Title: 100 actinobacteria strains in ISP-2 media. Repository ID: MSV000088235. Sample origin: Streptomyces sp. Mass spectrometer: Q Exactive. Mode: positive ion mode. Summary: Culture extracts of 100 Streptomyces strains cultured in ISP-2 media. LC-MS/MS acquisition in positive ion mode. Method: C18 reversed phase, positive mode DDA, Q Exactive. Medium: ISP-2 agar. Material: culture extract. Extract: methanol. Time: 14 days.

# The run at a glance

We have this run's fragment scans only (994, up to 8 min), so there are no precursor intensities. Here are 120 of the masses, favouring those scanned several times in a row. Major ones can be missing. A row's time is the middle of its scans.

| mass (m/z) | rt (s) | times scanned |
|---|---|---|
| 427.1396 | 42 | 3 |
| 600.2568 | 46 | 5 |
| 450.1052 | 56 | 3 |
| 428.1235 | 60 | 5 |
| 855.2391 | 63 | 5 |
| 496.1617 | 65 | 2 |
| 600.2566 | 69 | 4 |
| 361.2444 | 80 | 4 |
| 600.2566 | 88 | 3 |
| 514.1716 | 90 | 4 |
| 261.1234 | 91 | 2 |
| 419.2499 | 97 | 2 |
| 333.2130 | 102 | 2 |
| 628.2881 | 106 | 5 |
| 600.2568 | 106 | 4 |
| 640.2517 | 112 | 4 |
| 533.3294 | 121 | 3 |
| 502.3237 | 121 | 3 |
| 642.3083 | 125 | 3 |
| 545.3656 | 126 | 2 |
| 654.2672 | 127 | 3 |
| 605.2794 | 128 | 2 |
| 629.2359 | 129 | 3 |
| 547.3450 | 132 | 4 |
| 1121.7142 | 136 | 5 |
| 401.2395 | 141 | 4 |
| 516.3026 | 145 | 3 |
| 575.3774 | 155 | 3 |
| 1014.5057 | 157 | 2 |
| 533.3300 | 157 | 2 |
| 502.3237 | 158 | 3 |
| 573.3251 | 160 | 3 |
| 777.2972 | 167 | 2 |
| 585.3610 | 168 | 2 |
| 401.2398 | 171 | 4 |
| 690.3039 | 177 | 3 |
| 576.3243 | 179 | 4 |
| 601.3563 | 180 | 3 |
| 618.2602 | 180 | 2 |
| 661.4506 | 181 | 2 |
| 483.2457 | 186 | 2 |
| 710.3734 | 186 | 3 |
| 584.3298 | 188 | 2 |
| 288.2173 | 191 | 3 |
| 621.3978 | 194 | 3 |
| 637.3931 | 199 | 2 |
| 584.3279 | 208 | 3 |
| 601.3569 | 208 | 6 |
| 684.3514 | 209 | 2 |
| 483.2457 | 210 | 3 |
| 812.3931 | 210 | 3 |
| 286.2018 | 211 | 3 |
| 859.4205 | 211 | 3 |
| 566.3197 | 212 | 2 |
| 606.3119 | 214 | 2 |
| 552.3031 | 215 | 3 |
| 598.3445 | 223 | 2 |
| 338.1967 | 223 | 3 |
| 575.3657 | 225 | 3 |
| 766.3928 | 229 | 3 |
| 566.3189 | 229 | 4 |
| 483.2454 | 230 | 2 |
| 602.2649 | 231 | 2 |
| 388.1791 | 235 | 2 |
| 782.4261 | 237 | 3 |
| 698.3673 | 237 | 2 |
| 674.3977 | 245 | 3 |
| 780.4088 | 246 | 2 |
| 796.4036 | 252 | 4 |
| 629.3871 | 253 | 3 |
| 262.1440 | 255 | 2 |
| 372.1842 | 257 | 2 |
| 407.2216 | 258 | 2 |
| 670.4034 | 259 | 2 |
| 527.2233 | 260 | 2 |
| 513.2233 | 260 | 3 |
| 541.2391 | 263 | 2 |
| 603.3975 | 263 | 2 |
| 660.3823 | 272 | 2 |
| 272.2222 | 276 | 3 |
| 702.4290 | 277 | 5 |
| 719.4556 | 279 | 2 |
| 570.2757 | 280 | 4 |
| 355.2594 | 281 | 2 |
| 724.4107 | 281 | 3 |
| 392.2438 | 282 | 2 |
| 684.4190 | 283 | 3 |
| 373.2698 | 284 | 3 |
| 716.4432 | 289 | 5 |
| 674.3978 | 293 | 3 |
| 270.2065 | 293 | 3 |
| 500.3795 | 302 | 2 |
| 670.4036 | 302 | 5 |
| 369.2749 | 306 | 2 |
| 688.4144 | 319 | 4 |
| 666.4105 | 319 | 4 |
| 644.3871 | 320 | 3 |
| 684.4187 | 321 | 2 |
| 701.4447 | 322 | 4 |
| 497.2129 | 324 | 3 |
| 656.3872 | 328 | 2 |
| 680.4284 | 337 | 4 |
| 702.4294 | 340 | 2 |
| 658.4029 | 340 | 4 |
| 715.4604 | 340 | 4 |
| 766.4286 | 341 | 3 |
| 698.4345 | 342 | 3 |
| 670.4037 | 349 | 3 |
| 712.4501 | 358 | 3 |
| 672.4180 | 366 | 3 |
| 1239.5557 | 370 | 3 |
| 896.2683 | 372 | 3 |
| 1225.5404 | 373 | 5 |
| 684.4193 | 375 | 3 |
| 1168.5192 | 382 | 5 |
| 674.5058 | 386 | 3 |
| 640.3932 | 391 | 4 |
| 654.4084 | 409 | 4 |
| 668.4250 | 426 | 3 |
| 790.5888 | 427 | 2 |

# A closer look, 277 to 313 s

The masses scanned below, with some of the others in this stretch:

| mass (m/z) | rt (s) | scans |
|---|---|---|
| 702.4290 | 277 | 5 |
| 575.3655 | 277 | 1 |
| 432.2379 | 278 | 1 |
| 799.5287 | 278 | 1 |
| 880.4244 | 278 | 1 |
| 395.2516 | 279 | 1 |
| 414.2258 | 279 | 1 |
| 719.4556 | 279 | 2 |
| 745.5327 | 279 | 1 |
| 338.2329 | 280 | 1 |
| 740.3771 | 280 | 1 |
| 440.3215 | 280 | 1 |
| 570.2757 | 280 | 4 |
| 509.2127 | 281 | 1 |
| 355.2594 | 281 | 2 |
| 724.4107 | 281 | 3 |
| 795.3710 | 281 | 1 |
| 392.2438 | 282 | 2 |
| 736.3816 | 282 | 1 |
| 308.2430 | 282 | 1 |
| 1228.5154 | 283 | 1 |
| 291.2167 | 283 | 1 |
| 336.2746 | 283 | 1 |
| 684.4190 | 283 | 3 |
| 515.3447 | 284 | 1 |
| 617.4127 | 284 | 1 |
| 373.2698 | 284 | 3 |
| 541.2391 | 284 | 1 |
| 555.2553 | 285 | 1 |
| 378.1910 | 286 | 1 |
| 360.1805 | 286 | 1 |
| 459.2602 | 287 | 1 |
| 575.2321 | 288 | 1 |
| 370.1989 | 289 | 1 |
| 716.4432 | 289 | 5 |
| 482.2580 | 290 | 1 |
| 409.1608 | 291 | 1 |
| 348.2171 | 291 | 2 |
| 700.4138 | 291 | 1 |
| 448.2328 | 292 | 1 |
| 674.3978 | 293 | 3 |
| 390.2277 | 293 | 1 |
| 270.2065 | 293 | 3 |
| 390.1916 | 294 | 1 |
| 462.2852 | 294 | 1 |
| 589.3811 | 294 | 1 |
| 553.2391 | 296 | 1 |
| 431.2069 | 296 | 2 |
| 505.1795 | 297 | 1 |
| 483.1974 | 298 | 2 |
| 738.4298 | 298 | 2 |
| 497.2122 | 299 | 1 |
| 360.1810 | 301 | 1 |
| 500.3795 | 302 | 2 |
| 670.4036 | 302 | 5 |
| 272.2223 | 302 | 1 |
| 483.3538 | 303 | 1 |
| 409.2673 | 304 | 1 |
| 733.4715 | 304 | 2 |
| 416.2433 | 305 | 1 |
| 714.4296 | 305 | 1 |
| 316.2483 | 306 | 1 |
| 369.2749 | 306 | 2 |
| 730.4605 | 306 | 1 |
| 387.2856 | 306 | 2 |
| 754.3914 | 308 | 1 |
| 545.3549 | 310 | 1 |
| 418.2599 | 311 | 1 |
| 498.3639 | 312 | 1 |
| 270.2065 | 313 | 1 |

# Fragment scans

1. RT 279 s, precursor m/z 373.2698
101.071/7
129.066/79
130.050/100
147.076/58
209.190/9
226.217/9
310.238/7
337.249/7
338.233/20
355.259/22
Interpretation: Likely formula C19H36N2O5 ([M+H]+, ion C19H37N2O5+). Estimated probability 0.99.
Fragment ions: 355.259 C19H35N2O4+ loss of H2O | 338.233 C19H32NO4+ loss of H2O + NH3 | 337.249 C19H33N2O3+ loss of 2 H2O | 310.238 C18H32NO3+ loss of CH5NO2 | 226.217 C14H28NO+ loss of C5H9NO4 | 209.190 C14H25O+ loss of C5H12N2O4 | 147.076 C5H11N2O3+ | 130.050 C5H8NO3+ | 129.066 C5H9N2O2+ | 101.071 C4H9N2O+

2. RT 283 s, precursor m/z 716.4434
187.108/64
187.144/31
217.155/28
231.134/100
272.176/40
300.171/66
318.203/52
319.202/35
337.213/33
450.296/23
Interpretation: Unknown.

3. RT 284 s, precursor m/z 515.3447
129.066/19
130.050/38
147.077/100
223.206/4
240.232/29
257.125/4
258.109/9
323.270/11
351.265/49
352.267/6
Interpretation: Likely formula C25H46N4O7 ([M+H]+, ion C25H47N4O7+). Estimated probability 0.80. Likely class: Carboxylic acids and derivatives.
Fragment ions: 351.265 C20H35N2O3+ loss of C5H12N2O4 | 323.270 C19H35N2O2+ loss of C6H12N2O5 | 258.109 C10H16N3O5+ | 240.232 C15H30NO+ | 223.206 C15H27O+ | 147.077 C5H11N2O3+ | 130.050 C5H8NO3+ | 129.066 C5H9N2O2+

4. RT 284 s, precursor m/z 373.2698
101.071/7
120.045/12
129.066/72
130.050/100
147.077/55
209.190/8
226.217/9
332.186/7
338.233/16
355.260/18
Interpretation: Likely formula C19H36N2O5 ([M+H]+, ion C19H37N2O5+). Estimated probability 0.99. Likely class: Carboxylic acids and derivatives.
Fragment ions: 355.260 C19H35N2O4+ loss of H2O | 338.233 C19H32NO4+ loss of H2O + NH3 | 226.217 C14H28NO+ loss of C5H9NO4 | 209.190 C14H25O+ loss of C5H12N2O4 | 147.077 C5H11N2O3+ | 130.050 C5H8NO3+ | 129.066 C5H9N2O2+ | 120.045 C7H6NO+ | 101.071 C4H9N2O+

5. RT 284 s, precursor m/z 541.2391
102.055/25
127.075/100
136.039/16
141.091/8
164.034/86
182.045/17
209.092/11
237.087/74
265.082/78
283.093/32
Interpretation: Ranked ion formulas (unconfirmed): C25H37N2O11+, score 0.66. Assuming C25H37N2O11+: fragments: 283.093 C12H15N2O6+, 265.082 C12H13N2O5+, 237.087 C11H13N2O4+, 209.092 C10H13N2O3+, 182.045 C8H8NO4+, 164.034 C8H6NO3+, 141.091 C8H13O2+, 136.039 C7H6NO2+, 127.075 C7H11O2+, 102.055 C4H8NO2+.

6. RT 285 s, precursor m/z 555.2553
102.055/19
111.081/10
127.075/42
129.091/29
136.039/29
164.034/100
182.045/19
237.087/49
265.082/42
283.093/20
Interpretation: Tentative composition C26H39N2O11+. Estimated probability 0.77.
Fragment ions: 283.093 C12H15N2O6+ | 265.082 C12H13N2O5+ | 237.087 C11H13N2O4+ | 182.045 C8H8NO4+ | 164.034 C8H6NO3+ | 136.039 C7H6NO2+ | 129.091 C7H13O2+ | 127.075 C7H11O2+ | 111.081 C7H11O+ | 102.055 C4H8NO2+

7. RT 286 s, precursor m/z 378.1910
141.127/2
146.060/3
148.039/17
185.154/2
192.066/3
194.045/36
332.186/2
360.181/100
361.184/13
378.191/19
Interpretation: Likely formula C20H27NO6 ([M+H]+, ion C20H28NO6+). Estimated probability 0.95.
Fragment ions: 378.191 C20H28NO6+ precursor | 360.181 C20H26NO5+ loss of H2O | 194.045 C9H8NO4+ loss of C11H20O2 | 148.039 C8H6NO2+

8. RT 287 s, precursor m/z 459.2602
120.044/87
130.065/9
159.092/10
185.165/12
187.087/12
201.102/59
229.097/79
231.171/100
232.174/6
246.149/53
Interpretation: Likely formula C24H34N4O5 ([M+H]+, ion C24H35N4O5+). Estimated probability 0.99.
Ranked candidates for C24H34N4O5 [M+H]+: CC(=O)NC(Cc1c[nH]c2ccccc12)C(=O)NC(CC(C)C)C(=O)NC(C(=O)O)C(C)C (in silico): 13% | other: 87%
Fragment ions: 246.149 C15H20NO2+ | 231.171 C11H23N2O3+ | 229.097 C13H13N2O2+ | 201.102 C12H13N2O+ | 187.087 C11H11N2O+ | 185.165 C10H21N2O+ | 159.092 C10H11N2+ | 130.065 C9H8N+ | 120.044 C7H6NO+

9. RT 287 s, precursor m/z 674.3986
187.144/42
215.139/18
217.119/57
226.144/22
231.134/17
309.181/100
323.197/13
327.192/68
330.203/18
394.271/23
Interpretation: Tentative composition C31H56N5O11+. Estimated probability 0.59.
Fragment ions: 394.271 C21H36N3O4+ | 330.203 C15H28N3O5+ | 327.192 C16H27N2O5+ | 323.197 C17H27N2O4+ | 309.181 C16H25N2O4+ | 231.134 C10H19N2O4+ | 226.144 C12H20NO3+ | 217.119 C9H17N2O4+ | 215.139 C10H19N2O3+ | 187.144 C9H19N2O2+

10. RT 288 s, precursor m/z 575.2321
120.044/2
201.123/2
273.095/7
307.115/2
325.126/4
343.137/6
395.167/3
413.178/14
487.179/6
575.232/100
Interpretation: Likely formula C24H40O14 ([M+Na]+, ion C24H40NaO14+). This ion alone may not settle the call. Estimated probability 0.91.
Fragment ions: 575.232 C24H40NaO14+ precursor | 487.179 C20H32NaO12+ loss of C4H8O2 | 413.178 C18H30NaO9+ loss of C6H10O5 | 395.167 C18H28NaO8+ loss of C6H12O6 | 343.137 C14H24NaO8+ | 325.126 C14H22NaO7+ | 307.115 C14H20NaO6+ | 273.095 C10H18NaO7+

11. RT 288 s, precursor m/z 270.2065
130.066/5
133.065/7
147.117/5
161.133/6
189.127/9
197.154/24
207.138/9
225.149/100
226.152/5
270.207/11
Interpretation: Ion formula C15H28NO3+; adduct and structure open. Estimated probability 0.97.
Fragment ions: 270.207 C15H28NO3+ precursor | 225.149 C13H21O3+ loss of C2H7N | 207.138 C13H19O2+ | 197.154 C12H21O2+ loss of C3H7NO | 189.127 C13H17O+ | 161.133 C12H17+ | 147.117 C11H15+ | 133.065 C9H9O+ | 130.066 C9H8N+

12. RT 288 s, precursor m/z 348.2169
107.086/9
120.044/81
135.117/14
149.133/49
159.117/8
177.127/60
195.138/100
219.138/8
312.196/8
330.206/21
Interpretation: Ion formula C20H30NO4+; adduct and structure open. Estimated probability 1.00.
Fragment ions: 330.206 C20H28NO3+ loss of H2O | 312.196 C20H26NO2+ loss of 2 H2O | 219.138 C14H19O2+ loss of C6H11NO2 | 195.138 C12H19O2+ loss of C8H11NO2 | 177.127 C12H17O+ loss of C8H13NO3 | 159.117 C12H15+ loss of C8H15NO4 | 149.133 C11H17+ loss of C9H13NO4 | 135.117 C10H15+ | 120.044 C7H6NO+ | 107.086 C8H11+

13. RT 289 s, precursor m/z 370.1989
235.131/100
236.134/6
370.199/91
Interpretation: Ion formula C20H29NNaO4+; adduct and structure open. Estimated probability 0.93.
Fragment ions: 370.199 C20H29NNaO4+ precursor | 235.131 C12H20NaO3+ loss of C8H9NO

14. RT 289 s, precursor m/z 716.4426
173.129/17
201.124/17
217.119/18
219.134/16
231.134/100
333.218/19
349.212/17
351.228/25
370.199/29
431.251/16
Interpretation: Ranked ion formulas (unconfirmed): C34H62N5O11+, score 0.10. Small ions: 173.129 C8H17N2O2+.

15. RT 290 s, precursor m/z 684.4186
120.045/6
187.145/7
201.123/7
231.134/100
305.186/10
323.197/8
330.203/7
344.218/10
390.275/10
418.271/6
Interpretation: Tentative composition C33H58N5O10+. Estimated probability 0.66.
Fragment ions: 418.271 C23H36N3O4+ | 390.275 C22H36N3O3+ | 344.218 C16H30N3O5+ | 330.203 C15H28N3O5+ | 323.197 C17H27N2O4+ | 305.186 C17H25N2O3+ | 231.134 C10H19N2O4+ | 187.145 C9H19N2O2+ | 120.045 C7H6NO+

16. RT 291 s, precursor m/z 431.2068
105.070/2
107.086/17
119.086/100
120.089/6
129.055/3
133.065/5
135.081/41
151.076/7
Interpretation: Ion formula C24H31O7+; adduct and structure open. Estimated probability 0.98.
Fragment ions: 151.076 C9H11O2+ | 135.081 C9H11O+ | 133.065 C9H9O+ | 119.086 C9H11+ | 107.086 C8H11+

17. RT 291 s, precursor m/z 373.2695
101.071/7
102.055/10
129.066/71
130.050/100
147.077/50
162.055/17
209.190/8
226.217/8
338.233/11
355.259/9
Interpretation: Likely formula C19H36N2O5 ([M+H]+, ion C19H37N2O5+). Estimated probability 0.98.
Fragment ions: 355.259 C19H35N2O4+ loss of H2O | 338.233 C19H32NO4+ loss of H2O + NH3 | 226.217 C14H28NO+ loss of C5H9NO4 | 209.190 C14H25O+ loss of C5H12N2O4 | 162.055 C9H8NO2+ | 147.077 C5H11N2O3+ | 130.050 C5H8NO3+ | 129.066 C5H9N2O2+ | 102.055 C4H8NO2+ | 101.071 C4H9N2O+

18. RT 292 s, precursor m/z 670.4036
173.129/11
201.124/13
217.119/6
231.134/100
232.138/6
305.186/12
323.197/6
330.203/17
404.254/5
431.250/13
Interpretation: Ranked ion formulas (unconfirmed): C35H57N3NaO8+, score 0.82; C32H56N5O10+, score 0.10. The first would be C35H57N3O8 as [M+Na]+. Assuming C35H57N3NaO8+: assigned ions: 404.254 C22H34N3O4+, 330.203 C15H28N3O5+, 323.197 C17H27N2O4+, 305.186 C17H25N2O3+, 231.134 C10H19N2O4+, 217.119 C9H17N2O4+, 173.129 C8H17N2O2+.

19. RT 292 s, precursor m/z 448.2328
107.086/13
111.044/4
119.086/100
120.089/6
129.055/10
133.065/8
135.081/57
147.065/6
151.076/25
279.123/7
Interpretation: Likely formula C24H30O7 ([M+NH4]+, ion C24H34NO7+). Estimated probability 0.76.
Fragment ions: 279.123 C15H19O5+ loss of C9H15NO2 | 151.076 C9H11O2+ | 147.065 C6H11O4+ | 135.081 C9H11O+ | 133.065 C9H9O+ | 129.055 C6H9O3+ | 119.086 C9H11+ | 107.086 C8H11+

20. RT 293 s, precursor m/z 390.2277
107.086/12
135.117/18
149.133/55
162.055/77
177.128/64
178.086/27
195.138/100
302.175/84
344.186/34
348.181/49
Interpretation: Ion formula C22H32NO5+; adduct and structure open. Estimated probability 0.98.
Fragment ions: 348.181 C19H26NO5+ loss of C3H6 | 344.186 C20H26NO4+ loss of C2H6O | 302.175 C18H24NO3+ loss of C4H8O2 | 195.138 C12H19O2+ loss of C10H13NO3 | 178.086 C10H12NO2+ | 177.128 C12H17O+ | 162.055 C9H8NO2+ | 149.133 C11H17+ | 135.117 C10H15+ | 107.086 C8H11+

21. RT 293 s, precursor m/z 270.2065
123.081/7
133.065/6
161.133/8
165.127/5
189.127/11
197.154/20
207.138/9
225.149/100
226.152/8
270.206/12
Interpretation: Ion formula C15H28NO3+; adduct and structure open. Estimated probability 0.97.
Fragment ions: 270.206 C15H28NO3+ precursor | 225.149 C13H21O3+ loss of C2H7N | 207.138 C13H19O2+ | 197.154 C12H21O2+ loss of C3H7NO | 189.127 C13H17O+ | 165.127 C11H17O+ loss of C4H11NO2 | 161.133 C12H17+ | 133.065 C9H9O+ | 123.081 C8H11O+ loss of C7H17NO2

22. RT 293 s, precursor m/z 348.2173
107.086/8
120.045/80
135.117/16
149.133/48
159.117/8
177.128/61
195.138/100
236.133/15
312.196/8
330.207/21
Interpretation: Likely formula C20H29NO4 ([M+H]+, ion C20H30NO4+). Estimated probability 0.93.
Fragment ions: 330.207 C20H28NO3+ loss of H2O | 312.196 C20H26NO2+ loss of 2 H2O | 195.138 C12H19O2+ loss of C8H11NO2 | 177.128 C12H17O+ loss of C8H13NO3 | 159.117 C12H15+ loss of C8H15NO4 | 149.133 C11H17+ loss of C9H13NO4 | 135.117 C10H15+ | 120.045 C7H6NO+ | 107.086 C8H11+

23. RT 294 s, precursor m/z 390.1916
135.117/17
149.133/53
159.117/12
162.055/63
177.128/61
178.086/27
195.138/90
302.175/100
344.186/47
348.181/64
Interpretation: Likely formula C21H27NO6 ([M+H]+, ion C21H28NO6+). Estimated probability 0.92.
Fragment ions: 348.181 C19H26NO5+ loss of C2H2O | 344.186 C20H26NO4+ loss of CH2O2 | 302.175 C18H24NO3+ loss of C3H4O3 | 195.138 C12H19O2+ loss of C9H9NO4 | 178.086 C10H12NO2+ | 177.128 C12H17O+ | 162.055 C9H8NO2+ | 159.117 C12H15+ | 149.133 C11H17+ | 135.117 C10H15+

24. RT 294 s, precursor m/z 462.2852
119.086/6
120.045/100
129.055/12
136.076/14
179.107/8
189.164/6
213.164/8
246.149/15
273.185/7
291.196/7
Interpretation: Likely formula C26H39NO6 ([M+H]+, ion C26H40NO6+). Estimated probability 0.81.
Fragment ions: 291.196 C18H27O3+ loss of C8H13NO3 | 273.185 C18H25O2+ loss of C8H15NO4 | 246.149 C15H20NO2+ | 213.164 C16H21+ | 189.164 C14H21+ | 179.107 C11H15O2+ | 136.076 C8H10NO+ | 129.055 C6H9O3+ | 120.045 C7H6NO+ | 119.086 C9H11+

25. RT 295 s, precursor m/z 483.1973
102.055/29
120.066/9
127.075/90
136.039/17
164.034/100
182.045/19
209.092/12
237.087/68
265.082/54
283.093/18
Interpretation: Likely formula C22H30N2O10 ([M+H]+, ion C22H31N2O10+). Estimated probability 0.93.
Fragment ions: 283.093 C12H15N2O6+ | 265.082 C12H13N2O5+ | 237.087 C11H13N2O4+ | 209.092 C10H13N2O3+ | 182.045 C8H8NO4+ | 164.034 C8H6NO3+ | 136.039 C7H6NO2+ | 127.075 C7H11O2+ | 120.066 C4H10NO3+ | 102.055 C4H8NO2+

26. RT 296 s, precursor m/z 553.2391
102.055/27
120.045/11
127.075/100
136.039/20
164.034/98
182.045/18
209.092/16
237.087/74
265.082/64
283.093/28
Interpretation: Ion formula C26H37N2O11+; adduct and structure open. Estimated probability 0.90.
Fragment ions: 283.093 C12H15N2O6+ | 265.082 C12H13N2O5+ | 237.087 C11H13N2O4+ | 209.092 C10H13N2O3+ | 182.045 C8H8NO4+ | 164.034 C8H6NO3+ | 136.039 C7H6NO2+ | 127.075 C7H11O2+ | 120.045 C7H6NO+ | 102.055 C4H8NO2+

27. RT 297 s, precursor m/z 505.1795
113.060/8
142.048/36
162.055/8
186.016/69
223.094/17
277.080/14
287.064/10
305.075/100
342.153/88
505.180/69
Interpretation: Elutes with scan 25, and together they fit one molecule, C22H30N2O10, as [M+H]+ there and [M+Na]+ here. That would make the ion C22H30N2NaO10+.
Fragment ions: 505.180 C22H30N2NaO10+ precursor | 342.153 C14H25NNaO7+ loss of C8H5NO3 | 305.075 C12H14N2NaO6+ | 287.064 C12H12N2NaO5+ | 277.080 C11H14N2NaO5+ | 223.094 C10H16NaO4+ | 186.016 C8H5NNaO3+ | 162.055 C9H8NO2+ | 142.048 C4H9NNaO3+ | 113.060 C6H9O2+

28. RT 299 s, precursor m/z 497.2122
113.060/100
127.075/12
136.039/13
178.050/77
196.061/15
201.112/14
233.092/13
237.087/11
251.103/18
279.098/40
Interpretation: Ranked ion formulas (unconfirmed): C23H33N2O10+, score 0.21. Small ions: 127.075 C7H11O2+, 113.060 C6H9O2+.

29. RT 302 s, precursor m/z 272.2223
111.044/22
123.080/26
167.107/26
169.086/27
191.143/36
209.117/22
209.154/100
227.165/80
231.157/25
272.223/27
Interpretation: Likely formula C15H26O3 ([M+NH4]+, ion C15H30NO3+). Estimated probability 0.98.
Fragment ions: 272.223 C15H30NO3+ precursor | 227.165 C13H23O3+ loss of C2H7N | 209.154 C13H21O2+ | 191.143 C13H19O+ | 123.080 C8H11O+ | 111.044 C6H7O2+

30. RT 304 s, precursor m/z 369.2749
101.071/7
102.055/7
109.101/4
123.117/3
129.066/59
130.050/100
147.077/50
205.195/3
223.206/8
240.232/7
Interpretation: Ion formula C20H37N2O4+; adduct and structure open. Estimated probability 0.97.
Fragment ions: 240.232 C15H30NO+ loss of C5H7NO3 | 223.206 C15H27O+ loss of C5H10N2O3 | 147.077 C5H11N2O3+ | 130.050 C5H8NO3+ | 129.066 C5H9N2O2+ | 109.101 C8H13+ | 102.055 C4H8NO2+ | 101.071 C4H9N2O+

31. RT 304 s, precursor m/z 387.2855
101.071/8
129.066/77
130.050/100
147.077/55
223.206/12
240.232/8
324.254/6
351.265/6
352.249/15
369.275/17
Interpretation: Likely formula C20H38N2O5 ([M+H]+, ion C20H39N2O5+). Estimated probability 0.96.
Fragment ions: 369.275 C20H37N2O4+ loss of H2O | 352.249 C20H34NO4+ loss of H2O + NH3 | 351.265 C20H35N2O3+ loss of 2 H2O | 324.254 C19H34NO3+ loss of CH5NO2 | 240.232 C15H30NO+ loss of C5H9NO4 | 223.206 C15H27O+ loss of C5H12N2O4 | 147.077 C5H11N2O3+ | 130.050 C5H8NO3+ | 129.066 C5H9N2O2+ | 101.071 C4H9N2O+

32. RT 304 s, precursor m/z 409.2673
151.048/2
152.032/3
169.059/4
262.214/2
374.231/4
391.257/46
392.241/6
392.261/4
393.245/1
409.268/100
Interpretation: Appears at about the same time as scan 31, and the two masses fit one molecule, C20H38N2O5, as [M+H]+ there and [M+Na]+ here. So this ion is probably C20H38N2NaO5+.
Fragment ions: 409.268 C20H38N2NaO5+ precursor | 392.241 C20H35NNaO5+ loss of NH3 | 391.257 C20H36N2NaO4+ loss of H2O | 262.214 C15H29NNaO+ loss of C5H9NO4 | 169.059 C5H10N2NaO3+ | 152.032 C5H7NNaO3+ | 151.048 C5H8N2NaO2+

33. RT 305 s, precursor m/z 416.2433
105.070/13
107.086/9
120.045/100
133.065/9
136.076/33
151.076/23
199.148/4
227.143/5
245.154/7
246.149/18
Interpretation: Tentative composition C24H34NO5+. Estimated probability 0.89.
Fragment ions: 246.149 C15H20NO2+ loss of C9H14O3 | 245.154 C16H21O2+ loss of C8H13NO3 | 227.143 C16H19O+ loss of C8H15NO4 | 199.148 C15H19+ | 151.076 C9H11O2+ | 136.076 C8H10NO+ | 133.065 C9H9O+ | 120.045 C7H6NO+ | 107.086 C8H11+ | 105.070 C8H9+

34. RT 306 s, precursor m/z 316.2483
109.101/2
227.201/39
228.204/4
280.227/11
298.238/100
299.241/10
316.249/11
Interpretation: Ion formula C17H34NO4+; adduct and structure open. Estimated probability 0.99.
Fragment ions: 316.249 C17H34NO4+ precursor | 298.238 C17H32NO3+ loss of H2O | 280.227 C17H30NO2+ loss of 2 H2O | 227.201 C14H27O2+ loss of C3H7NO2

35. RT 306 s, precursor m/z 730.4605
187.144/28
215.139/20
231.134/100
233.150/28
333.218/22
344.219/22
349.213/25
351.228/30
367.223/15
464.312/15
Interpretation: Not annotated.

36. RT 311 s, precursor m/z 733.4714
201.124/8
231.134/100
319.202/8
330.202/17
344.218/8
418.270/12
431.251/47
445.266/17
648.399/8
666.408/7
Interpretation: No confident match or formula.

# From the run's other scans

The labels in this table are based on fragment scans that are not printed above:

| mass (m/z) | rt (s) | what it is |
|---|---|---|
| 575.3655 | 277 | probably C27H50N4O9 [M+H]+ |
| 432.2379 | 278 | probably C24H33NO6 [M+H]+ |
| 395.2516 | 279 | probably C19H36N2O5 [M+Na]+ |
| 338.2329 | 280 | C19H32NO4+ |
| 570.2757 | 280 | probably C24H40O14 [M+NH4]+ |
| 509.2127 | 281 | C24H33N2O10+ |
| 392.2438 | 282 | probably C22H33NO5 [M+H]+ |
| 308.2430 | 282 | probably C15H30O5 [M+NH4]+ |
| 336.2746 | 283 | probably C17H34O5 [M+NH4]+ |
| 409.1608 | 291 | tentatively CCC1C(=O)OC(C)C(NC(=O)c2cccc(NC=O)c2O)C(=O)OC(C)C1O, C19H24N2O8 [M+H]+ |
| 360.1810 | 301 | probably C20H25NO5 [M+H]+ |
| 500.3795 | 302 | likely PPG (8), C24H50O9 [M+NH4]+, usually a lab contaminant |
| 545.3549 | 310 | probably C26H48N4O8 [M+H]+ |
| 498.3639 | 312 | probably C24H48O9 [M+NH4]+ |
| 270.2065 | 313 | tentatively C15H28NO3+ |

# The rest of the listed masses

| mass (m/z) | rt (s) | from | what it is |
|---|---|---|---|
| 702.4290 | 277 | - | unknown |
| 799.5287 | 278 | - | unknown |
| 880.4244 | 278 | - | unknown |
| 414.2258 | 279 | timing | probably [M+Na]+ of the molecule that gives 392.2438 (C22H33NO5) |
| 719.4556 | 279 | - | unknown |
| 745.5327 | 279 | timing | probably [2M+H]+ of the molecule that gives 373.2698 (C19H36N2O5) |
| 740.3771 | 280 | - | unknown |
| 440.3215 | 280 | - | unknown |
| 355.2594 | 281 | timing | probably [M+H-H2O]+ of the molecule that gives 373.2698 (C19H36N2O5) |
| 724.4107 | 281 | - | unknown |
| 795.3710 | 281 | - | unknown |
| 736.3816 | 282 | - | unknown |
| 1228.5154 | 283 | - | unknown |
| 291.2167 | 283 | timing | probably [M+H]+ of the molecule that gives 308.2430 (C15H30O5) |
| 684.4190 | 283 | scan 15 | tentatively C33H58N5O10+ |
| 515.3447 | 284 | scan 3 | probably C25H46N4O7 [M+H]+ |
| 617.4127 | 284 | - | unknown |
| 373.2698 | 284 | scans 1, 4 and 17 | probably C19H36N2O5 [M+H]+ |
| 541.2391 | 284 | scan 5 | unknown |
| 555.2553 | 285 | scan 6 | tentatively C26H39N2O11+ |
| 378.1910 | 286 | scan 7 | probably C20H27NO6 [M+H]+ |
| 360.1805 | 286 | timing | probably [M+H-H2O]+ of the molecule that gives 378.1910 (C20H27NO6) |
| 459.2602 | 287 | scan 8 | probably C24H34N4O5 [M+H]+ |
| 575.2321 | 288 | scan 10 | probably C24H40O14 [M+Na]+ |
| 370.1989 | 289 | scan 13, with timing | probably [M+Na]+ of the molecule that gives 348.2171 (C20H29NO4) |
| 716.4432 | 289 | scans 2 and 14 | unknown |
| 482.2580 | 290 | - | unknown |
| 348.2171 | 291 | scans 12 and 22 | probably C20H29NO4 [M+H]+ |
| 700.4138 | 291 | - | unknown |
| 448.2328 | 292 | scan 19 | probably C24H30O7 [M+NH4]+ |
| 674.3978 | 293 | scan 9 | tentatively C31H56N5O11+ |
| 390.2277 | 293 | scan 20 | C22H32NO5+ |
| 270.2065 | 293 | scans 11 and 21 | C15H28NO3+ |
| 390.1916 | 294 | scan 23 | probably C21H27NO6 [M+H]+ |
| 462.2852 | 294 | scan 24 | probably C26H39NO6 [M+H]+ |
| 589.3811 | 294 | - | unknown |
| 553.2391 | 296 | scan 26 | C26H37N2O11+ |
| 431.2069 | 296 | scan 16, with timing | probably [M+H]+ of the molecule that gives 448.2328 (C24H30O7) |
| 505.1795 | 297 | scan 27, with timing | probably [M+Na]+ of the molecule that gives 483.1974 (C22H30N2O10) |
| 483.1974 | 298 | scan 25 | probably C22H30N2O10 [M+H]+ |
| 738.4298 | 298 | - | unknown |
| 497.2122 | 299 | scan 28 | unknown |
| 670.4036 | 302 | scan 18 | unknown |
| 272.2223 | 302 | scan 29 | probably C15H26O3 [M+NH4]+ |
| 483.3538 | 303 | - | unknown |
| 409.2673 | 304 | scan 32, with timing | probably [M+Na]+ of the molecule that gives 387.2856 (C20H38N2O5) |
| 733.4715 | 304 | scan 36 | unknown |
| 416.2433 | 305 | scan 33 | tentatively C24H34NO5+ |
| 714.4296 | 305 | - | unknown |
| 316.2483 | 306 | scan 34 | C17H34NO4+ |
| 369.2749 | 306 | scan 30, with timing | probably [M+H-H2O]+ of the molecule that gives 387.2856 (C20H38N2O5) |
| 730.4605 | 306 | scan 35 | unknown |
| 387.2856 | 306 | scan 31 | probably C20H38N2O5 [M+H]+ |
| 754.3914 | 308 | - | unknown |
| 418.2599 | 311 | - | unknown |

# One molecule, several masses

- At 282 s, 2 masses probably come from one molecule, C22H33NO5: 392.2438 [M+H]+ and 414.2258 [M+Na]+.
- At 282 s, 2 masses probably come from one molecule, C15H30O5: 308.2430 [M+NH4]+ and 291.2167 [M+H]+.
- At 284 s, 3 masses probably come from one molecule, C19H36N2O5: 373.2698 [M+H]+, 355.2594 [M+H-H2O]+ and 745.5327 [2M+H]+.
- At 286 s, 2 masses probably come from one molecule, C20H27NO6: 378.1910 [M+H]+ and 360.1805 [M+H-H2O]+.
- At 291 s, 2 masses probably come from one molecule, C20H29NO4: 348.2171 [M+H]+ and 370.1989 [M+Na]+.
- At 292 s, 2 masses probably come from one molecule, C24H30O7: 448.2328 [M+NH4]+ and 431.2069 [M+H]+.
- At 298 s, 2 masses probably come from one molecule, C22H30N2O10: 483.1974 [M+H]+ and 505.1795 [M+Na]+.
- At 306 s, 3 masses probably come from one molecule, C20H38N2O5: 387.2856 [M+H]+, 409.2673 [M+Na]+ and 369.2749 [M+H-H2O]+.